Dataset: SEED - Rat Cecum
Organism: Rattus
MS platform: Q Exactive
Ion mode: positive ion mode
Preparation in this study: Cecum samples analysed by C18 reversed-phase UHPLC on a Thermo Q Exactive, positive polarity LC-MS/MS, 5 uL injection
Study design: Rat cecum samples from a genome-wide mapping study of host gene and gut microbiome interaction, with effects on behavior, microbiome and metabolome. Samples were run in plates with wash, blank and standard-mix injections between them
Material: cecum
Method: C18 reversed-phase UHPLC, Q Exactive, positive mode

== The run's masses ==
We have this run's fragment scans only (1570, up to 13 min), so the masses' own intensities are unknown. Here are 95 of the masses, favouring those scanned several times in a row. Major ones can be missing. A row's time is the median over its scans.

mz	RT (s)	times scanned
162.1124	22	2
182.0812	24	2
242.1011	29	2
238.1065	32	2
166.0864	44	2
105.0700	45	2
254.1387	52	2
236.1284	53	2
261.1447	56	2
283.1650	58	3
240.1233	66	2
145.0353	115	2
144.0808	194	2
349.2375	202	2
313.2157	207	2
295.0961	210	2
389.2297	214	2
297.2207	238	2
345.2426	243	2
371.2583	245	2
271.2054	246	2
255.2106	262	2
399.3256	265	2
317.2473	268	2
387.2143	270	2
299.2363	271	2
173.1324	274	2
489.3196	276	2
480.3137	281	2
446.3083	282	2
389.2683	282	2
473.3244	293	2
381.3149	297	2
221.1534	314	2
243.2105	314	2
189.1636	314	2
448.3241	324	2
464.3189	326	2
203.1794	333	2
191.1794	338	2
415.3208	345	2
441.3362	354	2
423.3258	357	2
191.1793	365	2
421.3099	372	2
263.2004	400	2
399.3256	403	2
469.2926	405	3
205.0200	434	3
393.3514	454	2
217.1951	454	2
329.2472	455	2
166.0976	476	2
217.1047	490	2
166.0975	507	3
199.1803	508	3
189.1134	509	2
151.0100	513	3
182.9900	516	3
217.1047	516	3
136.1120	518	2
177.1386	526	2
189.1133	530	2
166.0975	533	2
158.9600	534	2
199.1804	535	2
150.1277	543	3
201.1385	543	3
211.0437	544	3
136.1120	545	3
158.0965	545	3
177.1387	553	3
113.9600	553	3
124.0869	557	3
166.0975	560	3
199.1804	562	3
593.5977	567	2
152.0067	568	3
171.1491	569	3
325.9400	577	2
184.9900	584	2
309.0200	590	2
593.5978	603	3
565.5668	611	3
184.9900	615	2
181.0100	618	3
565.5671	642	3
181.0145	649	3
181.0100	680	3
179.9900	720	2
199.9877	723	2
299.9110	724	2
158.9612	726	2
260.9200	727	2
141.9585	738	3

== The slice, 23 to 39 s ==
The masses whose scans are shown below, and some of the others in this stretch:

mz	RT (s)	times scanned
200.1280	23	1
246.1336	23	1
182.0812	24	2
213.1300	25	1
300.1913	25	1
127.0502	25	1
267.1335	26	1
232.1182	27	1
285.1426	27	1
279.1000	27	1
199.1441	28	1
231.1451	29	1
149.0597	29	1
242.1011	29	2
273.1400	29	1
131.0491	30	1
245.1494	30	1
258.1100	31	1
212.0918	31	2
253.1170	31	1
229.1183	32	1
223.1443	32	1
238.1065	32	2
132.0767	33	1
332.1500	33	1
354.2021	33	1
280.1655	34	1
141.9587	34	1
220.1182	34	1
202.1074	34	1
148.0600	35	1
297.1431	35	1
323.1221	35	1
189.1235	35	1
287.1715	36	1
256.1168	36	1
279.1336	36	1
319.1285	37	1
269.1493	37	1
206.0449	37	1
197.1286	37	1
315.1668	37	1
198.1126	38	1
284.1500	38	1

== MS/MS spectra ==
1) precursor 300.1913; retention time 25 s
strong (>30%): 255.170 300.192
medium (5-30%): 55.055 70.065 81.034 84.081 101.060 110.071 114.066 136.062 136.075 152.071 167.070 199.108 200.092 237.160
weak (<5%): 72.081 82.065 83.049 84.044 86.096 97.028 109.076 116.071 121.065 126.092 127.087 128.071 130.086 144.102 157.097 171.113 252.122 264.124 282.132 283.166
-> Ion formula probably C14H26N3O4+. Another ion of the same compound would help confirm this.
Annotated peaks: 55.055: C4H7+ | 70.065: C4H8N+ | 72.081: C4H10N+ | 81.034: C5H5O+ | 82.065: C5H8N+ | 83.049: C5H7O+ | 84.044: C4H6NO+ | 84.081: C5H10N+ | 86.096: C5H12N+ | 97.028: C5H5O2+ | 101.060: C5H9O2+ | 109.076: C6H9N2+ | 110.071: C5H8N3+ | 114.066: C4H8N3O+ | 121.065: C8H9O+ | 126.092: C7H12NO+ | 127.087: C6H11N2O+ | 128.071: C6H10NO2+ | 130.086: C6H12NO2+ | 136.075: C8H10NO+ | 144.102: C7H14NO2+ | 152.071: C8H10NO2+ | 157.097: C7H13N2O2+ | 167.070: C9H11O3+ | 171.113: C8H15N2O2+ | 199.108: C9H15N2O3+ | 200.092: C9H14NO4+ | 237.160: C13H21N2O2+ | 255.170: C13H23N2O3+ | 283.166: C14H23N2O4+ | 300.192: C14H26N3O4+ (precursor)

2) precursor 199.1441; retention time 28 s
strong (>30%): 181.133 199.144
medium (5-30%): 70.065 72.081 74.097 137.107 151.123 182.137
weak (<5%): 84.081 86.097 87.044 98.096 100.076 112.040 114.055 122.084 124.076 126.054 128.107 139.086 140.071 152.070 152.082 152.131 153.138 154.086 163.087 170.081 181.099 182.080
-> Composition C10H19N2O2+; not identified further.
Annotated peaks: 70.065: C4H8N+ | 72.081: C4H10N+ | 74.097: C4H12N+ | 84.081: C5H10N+ | 137.107: C8H13N2+ | 151.123: C9H15N2+ | 153.138: C9H17N2+ | 181.133: C10H17N2O+ | 199.144: C10H19N2O2+ (precursor)

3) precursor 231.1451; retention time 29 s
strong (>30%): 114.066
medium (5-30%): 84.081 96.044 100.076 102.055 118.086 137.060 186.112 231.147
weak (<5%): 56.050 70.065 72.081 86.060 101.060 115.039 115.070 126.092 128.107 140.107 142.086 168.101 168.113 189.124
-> Ion C9H19N4O3+, likely [M+H]+ of C9H18N4O3; structure open. Likely class: Carboxylic acids and derivatives.
Ranked candidates for C9H18N4O3 [M+H]+: 39% CC(C)C(NC(=O)CN(C)C(=N)N)C(=O)O | 7% CC(NC(=N)N)C(=O)NC(C(=O)O)C(C)C (in silico) | 54% none of these
Annotated peaks: 84.081: C5H10N+ | 96.044: C5H6NO+ | 100.076: C5H10NO+ | 102.055: C4H8NO2+ | 114.066: C4H8N3O+ | 118.086: C5H12NO2+ | 231.147: C9H19N4O3+ (precursor)

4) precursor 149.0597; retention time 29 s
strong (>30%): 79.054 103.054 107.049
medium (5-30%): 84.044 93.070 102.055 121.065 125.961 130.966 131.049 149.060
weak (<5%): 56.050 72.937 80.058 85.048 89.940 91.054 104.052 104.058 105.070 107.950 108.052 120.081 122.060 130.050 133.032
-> Ion C9H9O2+, likely [M+H]+ of C9H8O2; structure open.
Annotated peaks: 79.054: C6H7+ | 93.070: C7H9+ | 103.054: C8H7+ | 107.049: C7H7O+ | 121.065: C8H9O+ | 131.049: C9H7O+ | 149.060: C9H9O2+ (precursor)

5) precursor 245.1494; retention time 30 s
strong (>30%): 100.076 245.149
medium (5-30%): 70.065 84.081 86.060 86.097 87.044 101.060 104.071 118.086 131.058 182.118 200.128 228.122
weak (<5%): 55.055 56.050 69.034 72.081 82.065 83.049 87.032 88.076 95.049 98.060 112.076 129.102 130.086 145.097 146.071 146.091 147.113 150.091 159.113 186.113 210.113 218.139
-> Composition C11H21N2O4+; not identified further. Likely class: Carboxylic acids and derivatives.
Annotated peaks: 55.055: C4H7+ | 56.050: C3H6N+ | 70.065: C4H8N+ | 72.081: C4H10N+ | 82.065: C5H8N+ | 83.049: C5H7O+ | 84.081: C5H10N+ | 86.060: C4H8NO+ | 86.097: C5H12N+ | 87.044: C4H7O2+ | 88.076: C4H10NO+ | 95.049: C6H7O+ | 100.076: C5H10NO+ | 101.060: C5H9O2+ | 104.071: C4H10NO2+ | 118.086: C5H12NO2+ | 129.102: C6H13N2O+ | 130.086: C6H12NO2+ | 145.097: C6H13N2O2+ | 147.113: C6H15N2O2+ | 159.113: C7H15N2O2+ | 182.118: C10H16NO2+ | 200.128: C10H18NO3+ | 210.113: C11H16NO3+ | 218.139: C10H20NO4+ | 245.149: C11H21N2O4+ (precursor)

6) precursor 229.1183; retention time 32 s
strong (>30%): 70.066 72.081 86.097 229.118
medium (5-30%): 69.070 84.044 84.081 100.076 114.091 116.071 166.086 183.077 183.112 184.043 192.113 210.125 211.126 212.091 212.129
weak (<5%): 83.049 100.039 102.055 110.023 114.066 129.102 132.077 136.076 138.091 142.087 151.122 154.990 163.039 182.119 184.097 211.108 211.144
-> Composition C10H17N2O4+; not identified further. Likely class: Carboxylic acids and derivatives.
Annotated peaks: 69.070: C5H9+ | 70.066: C4H8N+ | 72.081: C4H10N+ | 83.049: C5H7O+ | 84.044: C4H6NO+ | 84.081: C5H10N+ | 86.097: C5H12N+ | 100.039: C4H6NO2+ | 100.076: C5H10NO+ | 102.055: C4H8NO2+ | 110.023: C5H4NO2+ | 114.091: C6H12NO+ | 116.071: C5H10NO2+ | 129.102: C6H13N2O+ | 136.076: C8H10NO+ | 138.091: C8H12NO+ | 142.087: C7H12NO2+ | 151.122: C9H15N2+ | 166.086: C9H12NO2+ | 183.077: C8H11N2O3+ | 183.112: C9H15N2O2+ | 184.097: C9H14NO3+ | 211.108: C10H15N2O3+ | 212.091: C10H14NO4+ | 229.118: C10H17N2O4+ (precursor)

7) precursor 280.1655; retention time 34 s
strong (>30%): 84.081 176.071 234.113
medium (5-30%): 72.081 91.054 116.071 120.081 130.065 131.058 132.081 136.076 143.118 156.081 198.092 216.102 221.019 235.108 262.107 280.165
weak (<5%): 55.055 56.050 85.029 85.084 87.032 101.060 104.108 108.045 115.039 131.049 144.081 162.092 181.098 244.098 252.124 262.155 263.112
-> Composition C14H22N3O3+; not identified further.
Annotated peaks: 72.081: C4H10N+ | 84.081: C5H10N+ | 91.054: C7H7+ | 116.071: C5H10NO2+ | 120.081: C8H10N+ | 130.065: C9H8N+ | 132.081: C9H10N+ | 136.076: C8H10NO+ | 143.118: C7H15N2O+ | 144.081: C10H10N+ | 156.081: C11H10N+ | 176.071: C10H10NO2+ | 198.092: C13H12NO+ | 216.102: C13H14NO2+ | 234.113: C13H16NO3+ | 235.108: C12H15N2O3+ | 262.155: C14H20N3O2+ | 280.165: C14H22N3O3+ (precursor)

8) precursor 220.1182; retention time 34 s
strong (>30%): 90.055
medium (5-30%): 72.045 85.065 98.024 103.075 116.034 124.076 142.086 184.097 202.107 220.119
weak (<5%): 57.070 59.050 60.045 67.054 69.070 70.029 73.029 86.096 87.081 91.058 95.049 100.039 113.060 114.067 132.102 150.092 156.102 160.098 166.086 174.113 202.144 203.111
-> [M+H]+ of pantothenic acid (C9H17NO5); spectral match. CC(C)(CO)C(O)C(=O)NCCC(=O)O Isomers are not excluded. Compound class: Organooxygen compounds.
Annotated peaks: 57.070: C4H9+ | 59.050: C3H7O+ | 67.054: C5H7+ | 69.070: C5H9+ | 70.029: C3H4NO+ | 72.045: C3H6NO+ | 73.029: C3H5O2+ | 85.065: C5H9O+ | 86.096: C5H12N+ | 87.081: C5H11O+ | 90.055: C3H8NO2+ | 95.049: C6H7O+ | 98.024: C4H4NO2+ | 100.039: C4H6NO2+ | 103.075: C5H11O2+ from *C(O)C(C)(C)CO | 113.060: C6H9O2+ | 116.034: C4H6NO3+ from *C(=O)NCCC(=O)O | 124.076: C7H10NO+ | 142.086: C7H12NO2+ | 156.102: C8H14NO2+ | 160.098: C7H14NO3+ from *CNC(=O)C(O)C(C)(C)CO | 166.086: C9H12NO2+ | 174.113: C8H16NO3+ | 184.097: C9H14NO3+ | 202.107: C9H16NO4+ | 220.119: C9H18NO5+ (precursor)

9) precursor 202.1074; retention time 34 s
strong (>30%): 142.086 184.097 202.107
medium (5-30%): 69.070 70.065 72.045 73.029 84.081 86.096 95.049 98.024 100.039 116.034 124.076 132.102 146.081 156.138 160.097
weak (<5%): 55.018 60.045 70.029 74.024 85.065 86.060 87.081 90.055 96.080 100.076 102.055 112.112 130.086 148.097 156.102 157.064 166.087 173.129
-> Comes out with scan 8, and together they fit one molecule, C9H17NO5, as [M+H]+ there and [M+H-H2O]+ here. So this ion is probably C9H16NO4+.
Annotated peaks: 55.018: C3H3O+ | 60.045: C2H6NO+ | 69.070: C5H9+ | 70.029: C3H4NO+ | 70.065: C4H8N+ | 72.045: C3H6NO+ | 73.029: C3H5O2+ | 74.024: C2H4NO2+ | 84.081: C5H10N+ | 85.065: C5H9O+ | 86.060: C4H8NO+ | 86.096: C5H12N+ | 87.081: C5H11O+ | 90.055: C3H8NO2+ | 95.049: C6H7O+ | 96.080: C6H10N+ | 98.024: C4H4NO2+ | 100.039: C4H6NO2+ | 100.076: C5H10NO+ | 102.055: C4H8NO2+ | 112.112: C7H14N+ | 116.034: C4H6NO3+ | 124.076: C7H10NO+ | 130.086: C6H12NO2+ | 132.102: C6H14NO2+ | 142.086: C7H12NO2+ | 146.081: C6H12NO3+ | 148.097: C6H14NO3+ | 156.102: C8H14NO2+ | 160.097: C7H14NO3+ | 184.097: C9H14NO3+ | 202.107: C9H16NO4+ (precursor)

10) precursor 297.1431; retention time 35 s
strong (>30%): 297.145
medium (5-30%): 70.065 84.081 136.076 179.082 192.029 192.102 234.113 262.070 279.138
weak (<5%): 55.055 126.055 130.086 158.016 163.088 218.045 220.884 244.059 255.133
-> Ion C14H21N2O5+, likely [M+H]+ of C14H20N2O5; structure open. Likely class: Carboxylic acids and derivatives.
Ranked candidates for C14H20N2O5 [M+H]+: 5% CC(=O)NC(CCCCn1cc(O)c(=O)cc1C)C(=O)O (in silico) | 5% CC(=O)NC(CCCCNCC(=O)c1ccco1)C(=O)O (in silico) | 90% none of these
Annotated peaks: 55.055: C4H7+ | 70.065: C4H8N+ | 84.081: C5H10N+ | 126.055: C6H8NO2+ | 130.086: C6H12NO2+ | 136.076: C8H10NO+ | 179.082: C9H11N2O2+ | 192.102: C11H14NO2+ | 234.113: C13H16NO3+ | 255.133: C12H19N2O4+ | 297.145: C14H21N2O5+ (precursor)

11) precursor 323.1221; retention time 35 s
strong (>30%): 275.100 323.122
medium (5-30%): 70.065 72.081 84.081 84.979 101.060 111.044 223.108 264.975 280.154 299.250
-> Low-mass fragments fit 111.044 C6H7O2+, 101.060 C5H9O2+, 84.081 C5H10N+, 72.081 C4H10N+, 70.065 C4H8N+. Often a marker: 84.081 (lysine or pipecolate immonium), 70.065 (proline immonium); isomers are possible. No formula scored well. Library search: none.

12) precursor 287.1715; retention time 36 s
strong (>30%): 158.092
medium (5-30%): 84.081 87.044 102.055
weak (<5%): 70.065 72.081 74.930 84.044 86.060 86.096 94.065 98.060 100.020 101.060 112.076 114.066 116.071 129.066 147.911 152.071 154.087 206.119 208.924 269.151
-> Ion formula probably C12H23N4O4+. Another ion of the same compound would help confirm this.
Annotated peaks: 84.081: C5H10N+ | 86.060: C4H8NO+ | 87.044: C4H7O2+ | 102.055: C4H8NO2+ | 129.066: C5H9N2O2+ | 158.092: C6H12N3O2+

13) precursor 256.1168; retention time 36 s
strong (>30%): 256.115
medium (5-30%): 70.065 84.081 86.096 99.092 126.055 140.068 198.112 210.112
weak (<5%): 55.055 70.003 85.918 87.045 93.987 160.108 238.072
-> Precursor loses CH2O2 to 210.112. Low-mass fragments fit 160.108 C6H14N3O2+, 126.055 C6H8NO2+, 99.092 C5H11N2+, 87.045 C4H7O2+, 86.096 C5H12N+, 84.081 C5H10N+, 70.065 C4H8N+, 55.055 C4H7+. Often a marker: 86.096 (leucine or isoleucine immonium), 84.081 (lysine or pipecolate immonium), 70.065 (proline immonium); isomers are possible. Ranked ion formulas (unconfirmed): C12H18NO5+, score 0.29. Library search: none.

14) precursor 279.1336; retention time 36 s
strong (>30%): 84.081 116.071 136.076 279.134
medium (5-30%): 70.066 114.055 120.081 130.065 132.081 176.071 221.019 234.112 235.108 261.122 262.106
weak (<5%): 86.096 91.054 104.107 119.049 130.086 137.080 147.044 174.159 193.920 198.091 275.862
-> Formula C14H18N2O4, ion [M+H]+. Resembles tyrosyl-proline (NC(Cc1ccc(O)cc1)C(=O)N1CCCC1C(=O)O) but not peak for peak; possibly an isomer. Belongs to Carboxylic acids and derivatives.
Annotated peaks: 70.066: C4H8N+ | 84.081: C5H10N+ | 86.096: C5H12N+ | 91.054: C7H7+ | 114.055: C5H8NO2+ | 116.071: C5H10NO2+ | 119.049: C8H7O+ | 120.081: C8H10N+ | 130.065: C9H8N+ | 132.081: C9H10N+ | 136.076: C8H10NO+ | 147.044: C9H7O2+ | 176.071: C10H10NO2+ | 198.091: C13H12NO+ | 234.112: C13H16NO3+ | 279.134: C14H19N2O4+ (precursor)

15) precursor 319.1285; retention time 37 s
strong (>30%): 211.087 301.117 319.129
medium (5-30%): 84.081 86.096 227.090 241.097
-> Ion C16H19N2O5+, likely [M+H]+ of C16H18N2O5; structure open.
Ranked candidates for C16H18N2O5 [M+H]+: 11% 1-(9H-pyrido[3,4-b]indol-1-yl)pentane-1,2,3,4,5-pentol, OCC(O)C(O)C(O)C(O)c1nccc2c1[nH]c1ccccc12 (in silico) | 6% OCc1cc2c([nH]c3ccccc32)c(C(O)C(O)C(O)CO)n1 | 4% 1-(1H-perimidin-2-yl)pentane-1,2,3,4,5-pentol, OCC(O)C(O)C(O)C(O)C1=Nc2cccc3cccc(c23)N1 | 79% none of these
Annotated peaks: 84.081: C5H10N+ | 86.096: C5H12N+ | 211.087: C13H11N2O+ | 241.097: C14H13N2O2+ | 301.117: C16H17N2O4+ | 319.129: C16H19N2O5+ (precursor)

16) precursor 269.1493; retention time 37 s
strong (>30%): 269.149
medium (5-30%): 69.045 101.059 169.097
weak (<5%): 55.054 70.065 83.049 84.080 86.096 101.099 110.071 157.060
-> Ion formula probably C13H21N2O4+. Another ion of the same compound would help confirm this.
Annotated peaks: 55.054: C4H7+ | 69.045: C3H5N2+ | 70.065: C4H8N+ | 83.049: C5H7O+ | 84.080: C5H10N+ | 86.096: C5H12N+ | 101.059: C5H9O2+ | 157.060: C6H9N2O3+ | 169.097: C8H13N2O2+ | 269.149: C13H21N2O4+ (precursor)

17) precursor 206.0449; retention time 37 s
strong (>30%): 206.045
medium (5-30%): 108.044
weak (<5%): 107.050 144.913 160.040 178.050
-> Ion C10H8NO4+, likely [M+H]+ of C10H7NO4; structure open.
Ranked candidates for C10H7NO4 [M+H]+: 23% xanthurenic acid, O=C(O)c1cc(O)c2cccc(O)c2n1 | 6% 6-hydroxykynurenic acid, O=C(O)c1cc(=O)c2cc(O)ccc2[nH]1 | 6% (8-hydroxy-4-oxo-1H-quinolin-2-yl) formate, O=COc1cc(=O)c2cccc(O)c2[nH]1 | 65% none of these
Annotated peaks: 107.050: C7H7O+ | 108.044: C6H6NO+ | 160.040: C9H6NO2+ | 178.050: C9H8NO3+ | 206.045: C10H8NO4+ (precursor)

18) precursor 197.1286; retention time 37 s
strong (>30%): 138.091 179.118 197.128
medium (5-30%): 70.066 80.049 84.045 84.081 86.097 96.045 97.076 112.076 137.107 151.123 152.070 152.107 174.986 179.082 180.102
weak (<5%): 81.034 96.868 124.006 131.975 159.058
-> Composition C10H17N2O2+; not identified further.
Annotated peaks: 70.066: C4H8N+ | 80.049: C5H6N+ | 81.034: C5H5O+ | 84.045: C4H6NO+ | 84.081: C5H10N+ | 86.097: C5H12N+ | 96.045: C5H6NO+ | 97.076: C5H9N2+ | 112.076: C6H10NO+ | 137.107: C8H13N2+ | 138.091: C8H12NO+ | 151.123: C9H15N2+ | 152.070: C8H10NO2+ | 152.107: C9H14NO+ | 179.118: C10H15N2O+ | 180.102: C10H14NO2+ | 197.128: C10H17N2O2+ (precursor)

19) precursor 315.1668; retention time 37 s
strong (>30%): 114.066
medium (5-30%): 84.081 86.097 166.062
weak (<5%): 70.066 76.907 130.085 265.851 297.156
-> Ion C13H23N4O5+, likely [M+H]+ of C13H22N4O5; structure open.
Annotated peaks: 84.081: C5H10N+ | 86.097: C5H12N+ | 114.066: C4H8N3O+

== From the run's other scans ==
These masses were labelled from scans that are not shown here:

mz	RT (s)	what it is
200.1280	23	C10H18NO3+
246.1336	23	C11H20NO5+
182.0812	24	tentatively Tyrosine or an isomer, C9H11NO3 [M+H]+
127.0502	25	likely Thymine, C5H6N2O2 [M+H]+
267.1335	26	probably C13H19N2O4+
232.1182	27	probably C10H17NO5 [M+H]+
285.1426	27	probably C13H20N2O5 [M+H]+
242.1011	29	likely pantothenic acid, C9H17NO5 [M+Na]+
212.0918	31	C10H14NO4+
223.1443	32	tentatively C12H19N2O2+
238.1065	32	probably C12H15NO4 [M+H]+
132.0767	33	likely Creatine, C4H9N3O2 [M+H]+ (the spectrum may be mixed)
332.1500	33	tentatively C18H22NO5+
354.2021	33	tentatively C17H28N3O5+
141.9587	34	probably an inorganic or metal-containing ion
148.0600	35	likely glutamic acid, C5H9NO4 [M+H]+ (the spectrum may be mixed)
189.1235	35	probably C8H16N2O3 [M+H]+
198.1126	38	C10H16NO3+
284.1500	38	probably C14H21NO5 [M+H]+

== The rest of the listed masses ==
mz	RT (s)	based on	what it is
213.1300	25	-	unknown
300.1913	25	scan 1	tentatively C14H26N3O4+
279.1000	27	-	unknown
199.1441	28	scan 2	C10H19N2O2+
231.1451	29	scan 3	probably C9H18N4O3 [M+H]+
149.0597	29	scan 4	probably C9H8O2 [M+H]+
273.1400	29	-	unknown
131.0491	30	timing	probably [M+H-H2O]+ of the molecule that gives 149.0597 (C9H8O2)
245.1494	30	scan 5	C11H21N2O4+
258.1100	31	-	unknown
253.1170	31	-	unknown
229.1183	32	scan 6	C10H17N2O4+
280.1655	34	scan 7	C14H22N3O3+
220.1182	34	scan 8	putatively pantothenic acid, C9H17NO5 [M+H]+
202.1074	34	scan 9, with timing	probably [M+H-H2O]+ of the molecule that gives 220.1182 (putatively pantothenic acid)
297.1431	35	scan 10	probably C14H20N2O5 [M+H]+
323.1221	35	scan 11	unknown
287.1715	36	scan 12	tentatively C12H23N4O4+
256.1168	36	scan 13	unknown
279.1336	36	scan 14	tentatively tyrosyl-proline or an isomer, C14H18N2O4 [M+H]+
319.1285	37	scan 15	probably C16H18N2O5 [M+H]+
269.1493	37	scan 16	tentatively C13H21N2O4+
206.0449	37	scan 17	probably C10H7NO4 [M+H]+
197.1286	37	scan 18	C10H17N2O2+
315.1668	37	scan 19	probably C13H22N4O5 [M+H]+

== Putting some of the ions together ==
- At 29 s, 2 masses probably come from one molecule, C9H8O2: 149.0597 [M+H]+ and 131.0491 [M+H-H2O]+.
- At 34 s, 2 masses probably come from one molecule, putatively pantothenic acid (C9H17NO5): 220.1182 [M+H]+ and 202.1074 [M+H-H2O]+.